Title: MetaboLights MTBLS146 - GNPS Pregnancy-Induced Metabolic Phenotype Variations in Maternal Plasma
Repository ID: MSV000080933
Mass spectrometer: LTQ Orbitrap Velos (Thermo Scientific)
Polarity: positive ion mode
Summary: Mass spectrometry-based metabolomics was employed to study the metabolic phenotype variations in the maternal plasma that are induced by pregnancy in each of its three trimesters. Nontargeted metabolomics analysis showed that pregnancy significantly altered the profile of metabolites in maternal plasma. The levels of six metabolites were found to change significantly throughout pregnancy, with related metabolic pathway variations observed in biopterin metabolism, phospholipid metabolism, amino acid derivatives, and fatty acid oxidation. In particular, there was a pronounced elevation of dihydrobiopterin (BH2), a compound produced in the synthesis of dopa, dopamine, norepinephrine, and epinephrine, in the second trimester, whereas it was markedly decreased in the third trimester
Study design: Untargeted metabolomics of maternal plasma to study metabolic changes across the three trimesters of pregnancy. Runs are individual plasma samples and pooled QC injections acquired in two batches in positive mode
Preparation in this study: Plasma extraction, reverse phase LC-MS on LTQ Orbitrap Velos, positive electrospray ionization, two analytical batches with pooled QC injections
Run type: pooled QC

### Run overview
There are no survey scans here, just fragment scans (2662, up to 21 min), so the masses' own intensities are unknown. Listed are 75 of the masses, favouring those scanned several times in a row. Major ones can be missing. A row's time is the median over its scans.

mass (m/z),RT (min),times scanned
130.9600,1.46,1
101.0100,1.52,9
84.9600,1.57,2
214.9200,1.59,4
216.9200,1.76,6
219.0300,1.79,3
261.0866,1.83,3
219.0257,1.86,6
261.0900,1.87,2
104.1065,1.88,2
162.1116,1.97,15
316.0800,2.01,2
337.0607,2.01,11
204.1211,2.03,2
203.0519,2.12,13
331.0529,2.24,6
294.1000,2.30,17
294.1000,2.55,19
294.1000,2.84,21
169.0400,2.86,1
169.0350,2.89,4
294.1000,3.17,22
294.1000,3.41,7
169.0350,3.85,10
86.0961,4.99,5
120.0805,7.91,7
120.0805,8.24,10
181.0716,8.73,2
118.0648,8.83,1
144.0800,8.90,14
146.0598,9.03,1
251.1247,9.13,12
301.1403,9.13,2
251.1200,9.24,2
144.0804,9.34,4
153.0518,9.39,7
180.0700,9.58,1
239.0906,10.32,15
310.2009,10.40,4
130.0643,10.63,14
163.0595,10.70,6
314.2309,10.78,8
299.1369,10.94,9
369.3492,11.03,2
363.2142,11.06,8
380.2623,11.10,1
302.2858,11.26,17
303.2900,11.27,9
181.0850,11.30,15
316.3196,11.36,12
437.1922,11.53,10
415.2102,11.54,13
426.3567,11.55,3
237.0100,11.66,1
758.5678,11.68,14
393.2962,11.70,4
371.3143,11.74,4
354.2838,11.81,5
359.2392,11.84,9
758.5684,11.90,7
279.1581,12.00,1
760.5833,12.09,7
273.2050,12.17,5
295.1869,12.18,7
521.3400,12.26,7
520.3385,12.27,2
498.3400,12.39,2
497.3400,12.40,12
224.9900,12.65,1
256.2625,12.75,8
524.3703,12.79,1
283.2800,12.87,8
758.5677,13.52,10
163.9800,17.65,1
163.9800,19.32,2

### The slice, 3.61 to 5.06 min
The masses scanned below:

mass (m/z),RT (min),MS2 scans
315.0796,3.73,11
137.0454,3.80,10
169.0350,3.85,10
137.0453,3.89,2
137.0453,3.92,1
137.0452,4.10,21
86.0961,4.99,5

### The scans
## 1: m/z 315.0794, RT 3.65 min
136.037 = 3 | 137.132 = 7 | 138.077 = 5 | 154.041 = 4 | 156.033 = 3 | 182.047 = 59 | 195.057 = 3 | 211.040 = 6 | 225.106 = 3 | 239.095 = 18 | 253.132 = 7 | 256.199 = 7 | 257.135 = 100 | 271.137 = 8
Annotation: Best ion formula, uncertain: C10H16N2NaO8+. A better scan would help confirm this. Much of the strong signal is not assigned to this ion.

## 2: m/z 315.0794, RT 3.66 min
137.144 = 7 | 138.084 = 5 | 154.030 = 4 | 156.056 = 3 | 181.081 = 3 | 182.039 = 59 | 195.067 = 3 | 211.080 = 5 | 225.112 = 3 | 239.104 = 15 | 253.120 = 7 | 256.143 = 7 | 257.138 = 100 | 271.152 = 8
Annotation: Best ion formula, uncertain: C10H16N2NaO8+. Much of the strong signal is not assigned to this ion.

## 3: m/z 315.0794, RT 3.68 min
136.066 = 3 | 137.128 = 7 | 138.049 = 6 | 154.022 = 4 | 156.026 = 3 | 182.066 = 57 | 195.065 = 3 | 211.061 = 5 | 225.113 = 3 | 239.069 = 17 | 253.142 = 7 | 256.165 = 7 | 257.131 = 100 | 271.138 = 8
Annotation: Best ion formula, uncertain: C10H16N2NaO8+. A better scan would help confirm this. Much of the strong signal is not assigned to this ion.

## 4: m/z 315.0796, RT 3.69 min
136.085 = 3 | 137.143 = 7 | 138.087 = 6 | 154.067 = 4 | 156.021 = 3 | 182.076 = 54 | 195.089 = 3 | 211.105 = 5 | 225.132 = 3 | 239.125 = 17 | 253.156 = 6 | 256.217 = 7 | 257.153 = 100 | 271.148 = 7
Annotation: The ion is C10H16N2NaO8+. A better scan would help confirm this. Much of the strong signal is not assigned to this ion.

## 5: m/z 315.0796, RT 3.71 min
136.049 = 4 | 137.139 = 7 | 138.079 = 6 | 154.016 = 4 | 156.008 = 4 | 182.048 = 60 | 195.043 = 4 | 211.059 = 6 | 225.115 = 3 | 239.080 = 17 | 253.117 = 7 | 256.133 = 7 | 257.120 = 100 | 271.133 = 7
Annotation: Best ion formula, uncertain: C10H16N2NaO8+. A better scan would help confirm this. Much of the strong signal is not assigned to this ion.

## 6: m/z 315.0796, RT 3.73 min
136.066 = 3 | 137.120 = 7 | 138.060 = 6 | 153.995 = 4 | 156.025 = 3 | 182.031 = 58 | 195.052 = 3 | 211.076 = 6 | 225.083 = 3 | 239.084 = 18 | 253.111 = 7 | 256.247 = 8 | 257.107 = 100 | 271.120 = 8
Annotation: Best ion formula, uncertain: C10H16N2NaO8+. A better scan would help confirm this. Much of the strong signal is not assigned to this ion.

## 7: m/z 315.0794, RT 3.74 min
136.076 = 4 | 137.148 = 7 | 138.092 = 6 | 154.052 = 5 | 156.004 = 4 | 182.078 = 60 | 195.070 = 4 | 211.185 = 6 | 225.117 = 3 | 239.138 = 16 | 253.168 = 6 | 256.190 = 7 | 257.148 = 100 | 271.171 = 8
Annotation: The ion is C10H16N2NaO8+. A better scan would help confirm this. Much of the strong signal is not assigned to this ion.

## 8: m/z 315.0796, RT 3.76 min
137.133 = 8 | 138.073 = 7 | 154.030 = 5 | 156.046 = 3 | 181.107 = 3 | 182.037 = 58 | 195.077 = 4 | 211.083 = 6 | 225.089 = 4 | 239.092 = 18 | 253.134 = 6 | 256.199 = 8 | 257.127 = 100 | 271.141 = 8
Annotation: The ion is C10H16N2NaO8+. A better scan would help confirm this. Much of the strong signal is not assigned to this ion.

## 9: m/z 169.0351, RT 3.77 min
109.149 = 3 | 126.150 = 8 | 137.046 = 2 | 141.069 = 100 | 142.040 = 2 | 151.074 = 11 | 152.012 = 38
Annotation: Best ion formula, uncertain: C5H5N4O3+. A better scan would help confirm this. Much of the strong signal is not assigned to this ion.

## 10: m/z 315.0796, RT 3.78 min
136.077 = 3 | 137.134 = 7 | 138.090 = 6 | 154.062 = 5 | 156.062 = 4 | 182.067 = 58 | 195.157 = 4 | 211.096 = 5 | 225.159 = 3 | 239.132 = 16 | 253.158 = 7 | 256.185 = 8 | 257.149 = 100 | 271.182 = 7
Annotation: Best ion formula, uncertain: C10H16N2NaO8+. A better scan would help confirm this. Much of the strong signal is not assigned to this ion.

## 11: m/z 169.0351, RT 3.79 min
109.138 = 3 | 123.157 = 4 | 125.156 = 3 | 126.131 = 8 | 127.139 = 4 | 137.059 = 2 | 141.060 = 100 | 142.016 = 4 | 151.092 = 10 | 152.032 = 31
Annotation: Best ion formula, uncertain: C5H5N4O3+. A better scan would help confirm this. Much of the strong signal is not assigned to this ion.

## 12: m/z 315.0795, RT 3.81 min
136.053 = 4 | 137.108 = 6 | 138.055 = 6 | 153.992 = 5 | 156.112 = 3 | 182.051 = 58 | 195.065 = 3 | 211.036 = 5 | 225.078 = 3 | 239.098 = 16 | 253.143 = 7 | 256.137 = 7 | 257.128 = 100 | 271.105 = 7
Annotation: The ion is C10H16N2NaO8+. A better scan would help confirm this. Much of the strong signal is not assigned to this ion.

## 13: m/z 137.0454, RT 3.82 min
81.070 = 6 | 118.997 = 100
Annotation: Best ion formula, uncertain: C5H5N4O+. A better scan would help confirm this. Much of the strong signal is not assigned to this ion.

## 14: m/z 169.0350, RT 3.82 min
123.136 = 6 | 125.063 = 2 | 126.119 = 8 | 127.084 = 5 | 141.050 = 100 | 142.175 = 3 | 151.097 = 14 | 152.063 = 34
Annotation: Best ion formula, uncertain: C5H5N4O3+. A better scan would help confirm this. Much of the strong signal is not assigned to this ion.

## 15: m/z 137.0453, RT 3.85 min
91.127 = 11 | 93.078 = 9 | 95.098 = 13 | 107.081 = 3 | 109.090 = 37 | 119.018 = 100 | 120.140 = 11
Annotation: Best ion formula, uncertain: C4H9O5+. A better scan would help confirm this. Much of the strong signal is not assigned to this ion.

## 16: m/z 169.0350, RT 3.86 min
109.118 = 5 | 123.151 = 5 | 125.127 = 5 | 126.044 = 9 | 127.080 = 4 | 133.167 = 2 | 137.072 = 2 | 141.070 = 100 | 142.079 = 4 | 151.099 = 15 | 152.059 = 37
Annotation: The ion is C5H5N4O3+. A better scan would help confirm this. Much of the strong signal is not assigned to this ion.

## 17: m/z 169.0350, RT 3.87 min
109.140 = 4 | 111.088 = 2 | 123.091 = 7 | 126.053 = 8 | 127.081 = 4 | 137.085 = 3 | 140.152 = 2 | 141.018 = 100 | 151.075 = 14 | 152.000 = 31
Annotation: [M+H]+ of C5H4N4O3, probably Uric acid, O=c1[nH]c(=O)c2[nH]c(O)nc2[nH]1. A better scan would help confirm this.
Ranked candidates for C5H4N4O3 [M+H]+:
  Uric acid, O=c1[nH]c(=O)c2[nH]c(O)nc2[nH]1 (78%)
  not listed (22%)

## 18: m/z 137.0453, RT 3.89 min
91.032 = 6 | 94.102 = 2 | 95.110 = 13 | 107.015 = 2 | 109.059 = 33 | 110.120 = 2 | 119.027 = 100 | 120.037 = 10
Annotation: Best ion formula, uncertain: C5H5N4O+. A better scan would help confirm this. Much of the strong signal is not assigned to this ion.

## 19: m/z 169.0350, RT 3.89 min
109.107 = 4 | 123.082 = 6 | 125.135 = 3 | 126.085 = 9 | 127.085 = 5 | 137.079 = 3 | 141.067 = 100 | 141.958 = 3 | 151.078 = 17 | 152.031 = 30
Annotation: Best ion formula, uncertain: C5H5N4O3+. A better scan would help confirm this. Much of the strong signal is not assigned to this ion.

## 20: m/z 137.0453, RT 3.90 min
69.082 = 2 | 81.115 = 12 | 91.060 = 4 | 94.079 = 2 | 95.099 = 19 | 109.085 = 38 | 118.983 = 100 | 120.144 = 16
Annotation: Best ion formula, uncertain: C4H9O5+. A better scan would help confirm this. Much of the strong signal is not assigned to this ion.

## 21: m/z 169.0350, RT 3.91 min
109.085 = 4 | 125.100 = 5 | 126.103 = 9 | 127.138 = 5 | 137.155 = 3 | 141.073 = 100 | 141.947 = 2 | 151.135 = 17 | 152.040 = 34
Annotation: Best ion formula, uncertain: C5H5N4O3+. A better scan would help confirm this. Much of the strong signal is not assigned to this ion.

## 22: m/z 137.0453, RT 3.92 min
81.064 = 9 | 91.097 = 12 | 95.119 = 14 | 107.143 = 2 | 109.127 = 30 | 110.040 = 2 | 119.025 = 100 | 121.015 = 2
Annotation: Best ion formula, uncertain: C5H5N4O+. A better scan would help confirm this. Much of the strong signal is not assigned to this ion.

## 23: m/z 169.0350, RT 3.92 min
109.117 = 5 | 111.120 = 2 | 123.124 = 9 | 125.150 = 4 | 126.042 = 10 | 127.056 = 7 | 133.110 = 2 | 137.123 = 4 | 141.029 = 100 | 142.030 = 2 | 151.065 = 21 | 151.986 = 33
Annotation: The ion is C5H5N4O3+. A better scan would help confirm this.

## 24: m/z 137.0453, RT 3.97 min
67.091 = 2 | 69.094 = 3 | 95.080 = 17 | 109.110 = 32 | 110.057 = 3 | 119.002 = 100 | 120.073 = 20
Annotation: Best ion formula, uncertain: C5H5N4O+. A better scan would help confirm this. Much of the strong signal is not assigned to this ion.

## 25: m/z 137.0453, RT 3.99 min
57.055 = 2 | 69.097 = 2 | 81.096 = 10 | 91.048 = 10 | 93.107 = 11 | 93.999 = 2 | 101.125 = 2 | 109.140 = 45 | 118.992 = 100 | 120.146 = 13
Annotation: Best ion formula, uncertain: C5H5N4O+. A better scan would help confirm this. Much of the strong signal is not assigned to this ion.

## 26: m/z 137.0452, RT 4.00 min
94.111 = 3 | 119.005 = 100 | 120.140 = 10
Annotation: Best ion formula, uncertain: C4H9O5+. A better scan would help confirm this. Much of the strong signal is not assigned to this ion.

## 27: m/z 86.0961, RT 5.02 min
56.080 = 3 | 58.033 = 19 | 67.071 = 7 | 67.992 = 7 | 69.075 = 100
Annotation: The ion is C5H12N+. A better scan would help confirm this. Much of the strong signal is not assigned to this ion.

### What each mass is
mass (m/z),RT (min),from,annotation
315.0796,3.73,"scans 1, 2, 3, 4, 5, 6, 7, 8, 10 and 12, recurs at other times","tentatively C10H16N2NaO8+ (the spectrum may be mixed) (perhaps background, or a peak's tail)"
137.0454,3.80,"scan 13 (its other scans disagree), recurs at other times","tentatively C5H5N4O+ (the spectrum may be mixed) (perhaps background, or a peak's tail)"
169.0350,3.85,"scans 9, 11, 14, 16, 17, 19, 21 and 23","likely Uric acid, C5H4N4O3 [M+H]+"
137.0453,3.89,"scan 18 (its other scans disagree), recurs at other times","tentatively C5H5N4O+ (the spectrum may be mixed) (perhaps background, or a peak's tail)"
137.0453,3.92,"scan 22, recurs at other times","tentatively C5H5N4O+ (the spectrum may be mixed) (perhaps background, or a peak's tail)"
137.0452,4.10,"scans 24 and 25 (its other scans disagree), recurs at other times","tentatively C5H5N4O+ (the spectrum may be mixed) (perhaps background, or a peak's tail)"
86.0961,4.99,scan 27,probably C5H12N+ (the spectrum may be mixed)